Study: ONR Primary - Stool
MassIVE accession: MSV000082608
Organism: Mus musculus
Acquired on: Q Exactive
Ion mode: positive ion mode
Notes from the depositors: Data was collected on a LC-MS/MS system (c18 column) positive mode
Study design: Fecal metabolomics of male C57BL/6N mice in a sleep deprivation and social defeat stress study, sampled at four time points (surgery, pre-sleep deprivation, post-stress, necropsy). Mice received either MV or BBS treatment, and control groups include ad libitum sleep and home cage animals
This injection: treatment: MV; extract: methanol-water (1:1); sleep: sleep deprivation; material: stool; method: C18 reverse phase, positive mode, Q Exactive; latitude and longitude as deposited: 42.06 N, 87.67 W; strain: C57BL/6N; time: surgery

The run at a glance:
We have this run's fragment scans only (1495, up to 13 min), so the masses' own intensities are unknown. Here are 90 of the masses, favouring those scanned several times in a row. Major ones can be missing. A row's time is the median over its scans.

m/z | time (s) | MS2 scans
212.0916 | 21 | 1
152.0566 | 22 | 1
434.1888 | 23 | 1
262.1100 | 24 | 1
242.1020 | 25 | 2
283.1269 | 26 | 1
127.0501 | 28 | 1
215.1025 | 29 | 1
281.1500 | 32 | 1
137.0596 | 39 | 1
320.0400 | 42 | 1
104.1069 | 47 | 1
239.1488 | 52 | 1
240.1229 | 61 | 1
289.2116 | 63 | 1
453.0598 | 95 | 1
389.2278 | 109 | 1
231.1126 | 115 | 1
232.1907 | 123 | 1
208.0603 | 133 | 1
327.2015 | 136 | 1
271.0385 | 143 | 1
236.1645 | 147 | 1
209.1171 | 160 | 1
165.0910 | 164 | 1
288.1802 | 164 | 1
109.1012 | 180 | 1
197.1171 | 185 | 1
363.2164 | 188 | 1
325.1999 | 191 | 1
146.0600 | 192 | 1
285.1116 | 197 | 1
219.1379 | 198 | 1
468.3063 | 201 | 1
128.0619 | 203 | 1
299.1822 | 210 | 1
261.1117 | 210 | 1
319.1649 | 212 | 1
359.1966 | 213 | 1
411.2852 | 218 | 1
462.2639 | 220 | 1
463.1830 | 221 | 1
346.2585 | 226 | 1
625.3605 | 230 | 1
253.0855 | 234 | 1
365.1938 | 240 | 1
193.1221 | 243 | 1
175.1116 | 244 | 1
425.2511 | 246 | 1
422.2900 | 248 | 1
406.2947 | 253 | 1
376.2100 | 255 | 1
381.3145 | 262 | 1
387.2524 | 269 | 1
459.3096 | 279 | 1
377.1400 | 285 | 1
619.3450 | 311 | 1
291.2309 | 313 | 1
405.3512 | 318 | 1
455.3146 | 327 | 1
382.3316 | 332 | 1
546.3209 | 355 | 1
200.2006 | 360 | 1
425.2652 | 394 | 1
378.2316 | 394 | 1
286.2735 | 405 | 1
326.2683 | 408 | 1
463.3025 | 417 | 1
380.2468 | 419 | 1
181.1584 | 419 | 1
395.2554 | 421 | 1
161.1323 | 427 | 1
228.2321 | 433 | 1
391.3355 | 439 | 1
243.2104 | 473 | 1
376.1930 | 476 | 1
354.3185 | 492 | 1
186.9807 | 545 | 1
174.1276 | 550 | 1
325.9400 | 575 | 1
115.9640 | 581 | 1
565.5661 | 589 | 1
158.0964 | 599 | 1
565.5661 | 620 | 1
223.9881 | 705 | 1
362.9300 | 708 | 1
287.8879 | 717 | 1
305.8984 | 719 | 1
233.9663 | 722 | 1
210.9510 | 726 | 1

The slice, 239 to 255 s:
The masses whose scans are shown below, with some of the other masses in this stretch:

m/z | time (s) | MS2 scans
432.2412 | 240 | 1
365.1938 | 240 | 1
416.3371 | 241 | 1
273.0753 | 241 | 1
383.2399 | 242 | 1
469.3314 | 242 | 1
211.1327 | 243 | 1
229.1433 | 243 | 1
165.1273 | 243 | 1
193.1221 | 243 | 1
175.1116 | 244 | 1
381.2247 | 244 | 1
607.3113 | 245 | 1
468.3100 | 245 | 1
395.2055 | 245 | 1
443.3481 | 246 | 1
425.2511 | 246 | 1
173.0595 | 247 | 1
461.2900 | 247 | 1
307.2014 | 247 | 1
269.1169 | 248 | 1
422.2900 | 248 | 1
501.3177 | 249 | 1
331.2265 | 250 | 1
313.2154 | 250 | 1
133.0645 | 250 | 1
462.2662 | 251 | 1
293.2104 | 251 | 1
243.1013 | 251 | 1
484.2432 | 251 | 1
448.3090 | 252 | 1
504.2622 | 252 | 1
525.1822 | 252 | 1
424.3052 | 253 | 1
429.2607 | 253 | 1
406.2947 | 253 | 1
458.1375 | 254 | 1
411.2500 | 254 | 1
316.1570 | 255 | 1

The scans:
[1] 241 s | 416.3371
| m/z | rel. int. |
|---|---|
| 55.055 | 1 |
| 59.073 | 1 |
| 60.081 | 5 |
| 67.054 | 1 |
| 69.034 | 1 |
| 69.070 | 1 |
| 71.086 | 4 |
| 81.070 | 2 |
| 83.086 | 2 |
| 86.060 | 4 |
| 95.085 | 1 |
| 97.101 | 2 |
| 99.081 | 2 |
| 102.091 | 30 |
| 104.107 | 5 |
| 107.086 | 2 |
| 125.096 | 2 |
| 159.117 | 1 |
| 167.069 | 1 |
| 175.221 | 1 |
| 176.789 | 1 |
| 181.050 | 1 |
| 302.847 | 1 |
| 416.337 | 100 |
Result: Best ion formula, uncertain: C23H46NO5+.
Peak assignments:
416.337 C23H46NO5+ (precursor)
125.096 C8H13O+
107.086 C8H11+
104.107 C5H14NO+
102.091 C5H12NO+
99.081 C6H11O+
97.101 C7H13+
86.060 C4H8NO+
83.086 C6H11+
81.070 C6H9+
71.086 C5H11+
60.081 C3H10N+

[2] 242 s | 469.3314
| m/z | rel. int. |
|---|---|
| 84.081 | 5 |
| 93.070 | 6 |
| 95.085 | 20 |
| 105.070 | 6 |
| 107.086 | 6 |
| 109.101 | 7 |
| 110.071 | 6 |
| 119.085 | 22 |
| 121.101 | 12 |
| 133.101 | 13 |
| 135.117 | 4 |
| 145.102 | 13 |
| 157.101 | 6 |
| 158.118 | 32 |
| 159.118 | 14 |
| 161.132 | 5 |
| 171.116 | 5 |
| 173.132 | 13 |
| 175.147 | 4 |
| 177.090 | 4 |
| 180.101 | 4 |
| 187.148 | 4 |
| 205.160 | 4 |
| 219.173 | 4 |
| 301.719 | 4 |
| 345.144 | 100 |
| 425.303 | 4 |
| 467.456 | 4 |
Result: The ion is C30H45O4+. Some main peaks are unassigned, so the spectrum may be mixed.

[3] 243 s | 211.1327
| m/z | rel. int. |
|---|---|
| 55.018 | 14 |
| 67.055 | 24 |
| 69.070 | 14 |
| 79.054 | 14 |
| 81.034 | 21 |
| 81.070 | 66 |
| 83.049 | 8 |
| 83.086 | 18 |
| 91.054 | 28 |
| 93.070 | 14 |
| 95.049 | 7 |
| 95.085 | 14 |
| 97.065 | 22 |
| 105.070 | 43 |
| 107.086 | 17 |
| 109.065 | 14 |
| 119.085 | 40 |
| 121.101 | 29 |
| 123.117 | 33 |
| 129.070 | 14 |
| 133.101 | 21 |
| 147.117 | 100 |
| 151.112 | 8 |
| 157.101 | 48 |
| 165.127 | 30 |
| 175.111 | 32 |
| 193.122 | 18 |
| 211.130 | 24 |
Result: A weak lead: FA 12:2;O2, C12H20O4, [M+H-H2O]+.
Peak assignments:
193.122 C12H17O2+ (loss of H2O)
175.111 C12H15O+ (loss of 2 H2O)
165.127 C11H17O+ (loss of CH2O2)
157.101 C12H13+ (loss of 3 H2O)
151.112 C10H15O+ (loss of C2H4O2)
147.117 C11H15+ (loss of CH2O2 + H2O)
133.101 C10H13+ (loss of C2H6O3)
129.070 C10H9+
123.117 C9H15+ (loss of C3H4O3)
121.101 C9H13+ (loss of C3H6O3)
119.085 C9H11+ (loss of C3H8O3)
109.065 C7H9O+ (loss of C5H10O2)
107.086 C8H11+ (loss of C4H8O3)
105.070 C8H9+ (loss of C4H10O3)
97.065 C6H9O+ (loss of C6H10O2)
95.085 C7H11+ (loss of C5H8O3)
95.049 C6H7O+ (loss of C6H12O2)
93.070 C7H9+ (loss of C5H10O3)
91.054 C7H7+ (loss of C5H12O3)
83.086 C6H11+ (loss of C6H8O3)
83.049 C5H7O+ (loss of C7H12O2)
81.070 C6H9+ (loss of C6H10O3)
81.034 C5H5O+ (loss of C7H14O2)
79.054 C6H7+ (loss of C6H12O3)
69.070 C5H9+ (loss of C7H10O3)
67.055 C5H7+ (loss of C7H12O3)
55.018 C3H3O+ (loss of C9H16O2)

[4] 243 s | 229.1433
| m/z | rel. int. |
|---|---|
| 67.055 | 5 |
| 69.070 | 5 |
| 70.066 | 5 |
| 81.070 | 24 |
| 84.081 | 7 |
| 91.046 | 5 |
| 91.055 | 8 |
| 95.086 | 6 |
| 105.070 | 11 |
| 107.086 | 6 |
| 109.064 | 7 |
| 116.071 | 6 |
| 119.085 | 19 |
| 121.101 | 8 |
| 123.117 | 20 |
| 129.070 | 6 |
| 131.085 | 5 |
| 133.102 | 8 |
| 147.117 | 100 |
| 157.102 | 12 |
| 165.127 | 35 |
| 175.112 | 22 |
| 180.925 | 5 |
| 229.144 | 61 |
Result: Probably FA 12:2;O2, C12H20O4, as [M+H]+.
Peak assignments:
229.144 C12H21O4+ (precursor)
175.112 C12H15O+ (loss of 3 H2O)
165.127 C11H17O+ (loss of CH2O2 + H2O)
157.102 C12H13+
147.117 C11H15+
133.102 C10H13+
131.085 C10H11+
129.070 C10H9+
123.117 C9H15+ (loss of C3H6O4)
121.101 C9H13+ (loss of C3H8O4)
119.085 C9H11+
109.064 C7H9O+ (loss of C5H12O3)
107.086 C8H11+ (loss of C4H10O4)
105.070 C8H9+
95.086 C7H11+ (loss of C5H10O4)
91.055 C7H7+
81.070 C6H9+ (loss of C6H12O4)
69.070 C5H9+ (loss of C7H12O4)
67.055 C5H7+ (loss of C7H14O4)

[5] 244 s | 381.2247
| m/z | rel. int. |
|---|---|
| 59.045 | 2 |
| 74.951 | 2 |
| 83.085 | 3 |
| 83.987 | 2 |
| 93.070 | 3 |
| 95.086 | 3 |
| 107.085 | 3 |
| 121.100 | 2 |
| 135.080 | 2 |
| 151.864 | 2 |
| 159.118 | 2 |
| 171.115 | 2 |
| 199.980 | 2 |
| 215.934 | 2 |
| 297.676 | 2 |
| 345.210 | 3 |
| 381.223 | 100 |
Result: Best ion formula, uncertain: C19H34NaO6+. Another ion of the same compound would help confirm this.

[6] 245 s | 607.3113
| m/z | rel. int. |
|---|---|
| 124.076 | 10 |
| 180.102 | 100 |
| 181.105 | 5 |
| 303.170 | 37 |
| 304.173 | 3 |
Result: Best ion formula, uncertain: C33H43N4O7+. Class: Tetrapyrroles and derivatives.
Peak assignments:
303.170 C17H23N2O3+
180.102 C10H14NO2+
124.076 C7H10NO+

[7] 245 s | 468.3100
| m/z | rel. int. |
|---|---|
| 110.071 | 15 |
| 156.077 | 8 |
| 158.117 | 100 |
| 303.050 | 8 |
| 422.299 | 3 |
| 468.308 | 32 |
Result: Best ion formula, uncertain: C29H42NO4+. This scan alone may not settle the call.
Peak assignments:
468.308 C29H42NO4+ (precursor)
158.117 C8H16NO2+

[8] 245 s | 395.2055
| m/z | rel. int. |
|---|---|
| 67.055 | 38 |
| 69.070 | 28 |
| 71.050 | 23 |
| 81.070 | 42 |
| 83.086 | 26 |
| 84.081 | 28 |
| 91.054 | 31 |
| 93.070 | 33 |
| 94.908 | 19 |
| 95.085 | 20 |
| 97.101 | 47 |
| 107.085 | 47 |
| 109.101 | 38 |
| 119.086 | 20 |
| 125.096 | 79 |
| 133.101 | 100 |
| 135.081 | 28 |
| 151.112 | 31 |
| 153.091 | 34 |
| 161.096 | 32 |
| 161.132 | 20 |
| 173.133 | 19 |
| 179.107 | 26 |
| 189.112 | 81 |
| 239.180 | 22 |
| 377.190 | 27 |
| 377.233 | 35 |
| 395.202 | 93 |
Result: By mass alone: 173.133 C13H17+, 161.132 C12H17+, 153.091 C9H13O2+, 151.112 C10H15O+, 135.081 C9H11O+, 133.101 C10H13+, 125.096 C8H13O+, 119.086 C9H11+, 109.101 C8H13+, 107.085 C8H11+, 97.101 C7H13+, 95.085 C7H11+, 93.070 C7H9+, 91.054 C7H7+, 84.081 C5H10N+, 83.086 C6H11+, 81.070 C6H9+, 71.050 C4H7O+, 69.070 C5H9+, 67.055 C5H7+. Formula: undetermined. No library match.

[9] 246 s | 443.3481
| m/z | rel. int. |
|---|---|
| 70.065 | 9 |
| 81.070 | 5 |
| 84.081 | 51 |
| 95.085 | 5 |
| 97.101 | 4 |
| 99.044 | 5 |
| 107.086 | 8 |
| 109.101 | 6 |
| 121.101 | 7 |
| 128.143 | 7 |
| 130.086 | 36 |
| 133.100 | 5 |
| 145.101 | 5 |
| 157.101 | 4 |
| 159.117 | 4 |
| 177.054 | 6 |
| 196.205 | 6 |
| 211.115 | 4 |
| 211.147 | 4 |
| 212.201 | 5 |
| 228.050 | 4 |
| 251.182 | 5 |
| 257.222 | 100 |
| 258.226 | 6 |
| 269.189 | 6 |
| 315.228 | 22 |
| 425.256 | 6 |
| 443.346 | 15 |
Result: Best ion formula, uncertain: C24H47N2O5+. This scan alone may not settle the call.
Peak assignments:
443.346 C24H47N2O5+ (precursor)
315.228 C16H31N2O4+ (loss of C8H16O)
257.222 C14H29N2O2+ (loss of C10H18O3)
212.201 C13H26NO+
177.054 C10H9O3+
159.117 C12H15+
145.101 C11H13+
133.100 C10H13+
130.086 C6H12NO2+
128.143 C8H18N+
121.101 C9H13+
109.101 C8H13+
107.086 C8H11+
99.044 C5H7O2+
95.085 C7H11+
84.081 C5H10N+
81.070 C6H9+
70.065 C4H8N+

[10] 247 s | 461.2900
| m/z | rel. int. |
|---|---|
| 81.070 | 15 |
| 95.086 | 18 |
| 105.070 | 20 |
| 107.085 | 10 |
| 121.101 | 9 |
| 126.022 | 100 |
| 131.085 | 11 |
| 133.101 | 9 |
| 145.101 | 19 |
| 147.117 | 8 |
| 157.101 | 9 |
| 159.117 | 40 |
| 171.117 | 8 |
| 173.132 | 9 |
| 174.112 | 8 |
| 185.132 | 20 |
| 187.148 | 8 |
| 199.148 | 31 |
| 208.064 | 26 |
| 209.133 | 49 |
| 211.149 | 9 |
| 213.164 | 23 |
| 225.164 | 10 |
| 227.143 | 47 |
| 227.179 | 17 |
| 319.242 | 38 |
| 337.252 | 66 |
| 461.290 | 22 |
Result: The ion is C27H41O6+. This scan alone may not settle the call.
Peak assignments:
461.290 C27H41O6+ (precursor)
337.252 C24H33O+ (loss of C3H8O5)
319.242 C24H31+
227.179 C17H23+
227.143 C16H19O+
225.164 C17H21+
213.164 C16H21+
211.149 C16H19+
209.133 C16H17+
199.148 C15H19+
187.148 C14H19+
185.132 C14H17+
173.132 C13H17+
171.117 C13H15+
159.117 C12H15+
157.101 C12H13+
147.117 C11H15+
145.101 C11H13+
133.101 C10H13+
131.085 C10H11+
121.101 C9H13+
107.085 C8H11+
105.070 C8H9+
95.086 C7H11+
81.070 C6H9+

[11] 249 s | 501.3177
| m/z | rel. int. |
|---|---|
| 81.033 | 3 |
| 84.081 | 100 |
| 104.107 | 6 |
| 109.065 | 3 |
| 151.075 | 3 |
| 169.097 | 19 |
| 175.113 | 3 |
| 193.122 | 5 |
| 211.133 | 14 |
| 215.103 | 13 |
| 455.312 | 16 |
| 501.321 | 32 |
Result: Losses from the precursor: CH2O2 to 455.312. By mass alone: 169.097 C8H13N2O2+, 104.107 C5H14NO+, 84.081 C5H10N+. Formula candidates: C25H45N2O8+, score 0.33. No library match.

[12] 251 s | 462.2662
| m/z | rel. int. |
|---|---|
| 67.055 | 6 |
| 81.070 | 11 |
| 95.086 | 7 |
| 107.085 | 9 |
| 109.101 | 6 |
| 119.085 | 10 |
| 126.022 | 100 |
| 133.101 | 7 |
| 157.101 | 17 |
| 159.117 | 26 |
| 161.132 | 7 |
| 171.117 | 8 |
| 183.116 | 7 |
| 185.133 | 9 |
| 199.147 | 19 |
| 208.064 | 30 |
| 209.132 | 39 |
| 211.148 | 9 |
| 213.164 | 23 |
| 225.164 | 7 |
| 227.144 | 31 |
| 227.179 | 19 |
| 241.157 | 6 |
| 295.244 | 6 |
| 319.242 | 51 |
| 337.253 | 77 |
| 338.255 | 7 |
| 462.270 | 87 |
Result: Best ion formula, uncertain: C26H40NO4S+.
Peak assignments:
462.270 C26H40NO4S+ (precursor)
337.253 C24H33O+ (loss of C2H7NO3S)
319.242 C24H31+
227.179 C17H23+
227.144 C16H19O+
225.164 C17H21+
213.164 C16H21+
211.148 C16H19+
209.132 C16H17+
208.064 C7H14NO4S+
199.147 C15H19+
185.133 C14H17+
183.116 C14H15+
171.117 C13H15+
161.132 C12H17+
159.117 C12H15+
157.101 C12H13+
133.101 C10H13+
126.022 C2H8NO3S+
119.085 C9H11+
109.101 C8H13+
107.085 C8H11+
95.086 C7H11+
81.070 C6H9+
67.055 C5H7+

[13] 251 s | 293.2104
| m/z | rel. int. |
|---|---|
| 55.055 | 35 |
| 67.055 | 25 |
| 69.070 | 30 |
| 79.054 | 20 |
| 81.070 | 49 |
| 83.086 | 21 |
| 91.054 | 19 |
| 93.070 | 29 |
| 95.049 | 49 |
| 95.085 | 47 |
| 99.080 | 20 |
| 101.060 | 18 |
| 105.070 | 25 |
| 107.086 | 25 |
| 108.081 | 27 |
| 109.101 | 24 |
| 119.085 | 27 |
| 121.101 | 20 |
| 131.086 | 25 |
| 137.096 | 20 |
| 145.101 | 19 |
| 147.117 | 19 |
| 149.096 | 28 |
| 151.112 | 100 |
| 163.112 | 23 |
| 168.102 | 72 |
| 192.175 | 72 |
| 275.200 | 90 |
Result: Losses from the precursor: H2O to 275.200. By mass alone: 163.112 C11H15O+, 151.112 C10H15O+, 149.096 C10H13O+, 147.117 C11H15+, 145.101 C11H13+, 137.096 C9H13O+, 131.086 C10H11+, 121.101 C9H13+, 119.085 C9H11+, 109.101 C8H13+, 107.086 C8H11+, 105.070 C8H9+, 101.060 C5H9O2+, 99.080 C6H11O+, 95.085 C7H11+, 95.049 C6H7O+, 93.070 C7H9+, 91.054 C7H7+, 83.086 C6H11+, 81.070 C6H9+, 79.054 C6H7+, 69.070 C5H9+, 67.055 C5H7+, 55.055 C4H7+. Formula: undetermined. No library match.

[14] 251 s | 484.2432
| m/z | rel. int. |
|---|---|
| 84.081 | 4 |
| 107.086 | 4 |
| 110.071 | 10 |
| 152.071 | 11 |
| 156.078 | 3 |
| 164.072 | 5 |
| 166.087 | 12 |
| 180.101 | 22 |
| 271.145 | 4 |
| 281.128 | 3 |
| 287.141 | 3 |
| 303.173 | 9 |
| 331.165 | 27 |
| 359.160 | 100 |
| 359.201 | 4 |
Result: C26H34N3O6+; most likely C26H33N3O6 as [M+H]+. No structure assigned. Class: Tetrapyrroles and derivatives.
Peak assignments:
359.201 C25H27O2+ (loss of CH7N3O4)
359.160 C19H23N2O5+ (loss of C7H11NO)
331.165 C18H23N2O4+ (loss of C8H11NO2)
180.101 C10H14NO2+
166.087 C9H12NO2+
152.071 C8H10NO2+
110.071 C5H8N3+

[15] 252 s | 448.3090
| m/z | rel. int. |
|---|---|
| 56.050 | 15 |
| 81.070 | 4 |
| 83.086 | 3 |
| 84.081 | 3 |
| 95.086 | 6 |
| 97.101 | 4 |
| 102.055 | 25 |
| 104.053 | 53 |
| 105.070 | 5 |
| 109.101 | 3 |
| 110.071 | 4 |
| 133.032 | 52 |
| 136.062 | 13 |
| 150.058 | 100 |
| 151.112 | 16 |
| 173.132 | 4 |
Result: Formula candidates: C23H46NO5S+, score 0.62. The first would be C23H45NO5S as [M+H]+. Assuming C23H46NO5S+: fragment formulas: 151.112 C10H15O+, 150.058 C5H12NO2S+, 133.032 C5H9O2S+, 105.070 C8H9+, 104.053 C4H10NS+, 102.055 C4H8NO2+, 95.086 C7H11+, 56.050 C3H6N+. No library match.

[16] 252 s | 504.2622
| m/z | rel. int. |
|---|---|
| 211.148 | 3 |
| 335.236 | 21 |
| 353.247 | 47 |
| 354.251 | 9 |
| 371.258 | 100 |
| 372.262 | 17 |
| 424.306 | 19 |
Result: C24H42NO8S+; most likely C24H38O8S as [M+NH4]+. No structure assigned.

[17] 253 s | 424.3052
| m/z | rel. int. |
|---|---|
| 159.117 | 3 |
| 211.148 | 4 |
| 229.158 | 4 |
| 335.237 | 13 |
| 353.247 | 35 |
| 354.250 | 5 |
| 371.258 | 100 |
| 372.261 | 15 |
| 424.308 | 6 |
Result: [M+NH4]+ of C24H38O5; probably 3-Dehydrocholic acid, CC(CCC(=O)O)C1CCC2C3C(O)CC4CC(=O)CCC4(C)C3CC(O)C12C or a near isomer. Class: Steroids and steroid derivatives.
Ranked candidates for C24H38O5 [M+NH4]+:
39% 3-Dehydrocholic acid, CC(CCC(=O)O)C1CCC2C3C(O)CC4CC(=O)CCC4(C)C3CC(O)C12C
61% none of these
Peak assignments:
424.308 C24H42NO5+ (precursor)
371.258 C24H35O3+ (loss of 2 H2O + NH3)
353.247 C24H33O2+
335.237 C24H31O+

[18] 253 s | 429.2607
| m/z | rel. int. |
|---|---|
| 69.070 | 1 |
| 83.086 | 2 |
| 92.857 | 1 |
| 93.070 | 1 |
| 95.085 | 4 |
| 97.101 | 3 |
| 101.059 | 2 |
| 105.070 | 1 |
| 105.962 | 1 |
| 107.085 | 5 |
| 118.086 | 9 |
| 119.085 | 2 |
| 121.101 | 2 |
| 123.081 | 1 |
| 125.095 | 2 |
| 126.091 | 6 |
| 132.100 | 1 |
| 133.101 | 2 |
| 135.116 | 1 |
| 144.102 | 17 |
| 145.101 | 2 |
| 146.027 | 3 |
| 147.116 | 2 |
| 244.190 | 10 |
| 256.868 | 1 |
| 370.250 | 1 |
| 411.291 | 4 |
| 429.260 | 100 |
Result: Appears at about the same time as scan 17, and together they fit one molecule, C24H38O5, as [M+NH4]+ there and [M+Na]+ here. The ion is then C24H38NaO5+.

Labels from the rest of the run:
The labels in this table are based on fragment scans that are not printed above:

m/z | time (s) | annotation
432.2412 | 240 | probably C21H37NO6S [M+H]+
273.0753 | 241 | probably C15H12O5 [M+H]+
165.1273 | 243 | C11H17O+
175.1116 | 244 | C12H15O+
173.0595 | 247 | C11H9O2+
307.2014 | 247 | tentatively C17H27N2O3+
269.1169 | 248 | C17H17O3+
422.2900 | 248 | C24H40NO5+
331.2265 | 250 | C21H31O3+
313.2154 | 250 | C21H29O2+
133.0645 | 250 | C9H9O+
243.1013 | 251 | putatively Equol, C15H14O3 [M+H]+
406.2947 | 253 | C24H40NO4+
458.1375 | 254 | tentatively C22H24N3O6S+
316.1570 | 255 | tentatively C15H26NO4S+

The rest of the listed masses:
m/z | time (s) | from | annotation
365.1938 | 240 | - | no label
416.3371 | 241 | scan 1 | tentatively C23H46NO5+
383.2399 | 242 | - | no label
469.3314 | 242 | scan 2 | probably C30H45O4+ (the spectrum may be mixed)
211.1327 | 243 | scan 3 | tentatively FA 12:2;O2, C12H20O4 [M+H-H2O]+
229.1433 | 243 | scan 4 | likely FA 12:2;O2, C12H20O4 [M+H]+
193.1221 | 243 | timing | probably [M+H-2H2O]+ of the molecule that gives 211.1327 (tentatively FA 12:2;O2)
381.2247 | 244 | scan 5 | tentatively C19H34NaO6+
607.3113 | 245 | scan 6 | tentatively C33H43N4O7+
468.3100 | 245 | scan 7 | tentatively C29H42NO4+
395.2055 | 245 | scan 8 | no label
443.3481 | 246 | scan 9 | tentatively C24H47N2O5+
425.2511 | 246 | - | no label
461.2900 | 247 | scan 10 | probably C27H41O6+
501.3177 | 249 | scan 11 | no label
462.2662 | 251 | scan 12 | tentatively C26H40NO4S+
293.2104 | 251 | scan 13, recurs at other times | no label (perhaps background, or a peak's tail)
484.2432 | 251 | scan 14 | probably C26H33N3O6 [M+H]+
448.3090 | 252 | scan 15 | no label
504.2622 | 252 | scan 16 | probably C24H38O8S [M+NH4]+
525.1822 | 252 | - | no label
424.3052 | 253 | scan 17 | likely 3-Dehydrocholic acid or an isomer, C24H38O5 [M+NH4]+
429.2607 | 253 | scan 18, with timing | probably [M+Na]+ of the molecule that gives 424.3052 (likely 3-Dehydrocholic acid or an isomer)
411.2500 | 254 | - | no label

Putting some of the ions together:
- At 243 s, 2 masses probably come from one molecule, tentatively FA 12:2;O2 (C12H20O4): 211.1327 [M+H-H2O]+ and 193.1221 [M+H-2H2O]+.
- At 253 s, 2 masses probably come from one molecule, likely 3-Dehydrocholic acid or an isomer (C24H38O5): 424.3052 [M+NH4]+ and 429.2607 [M+Na]+.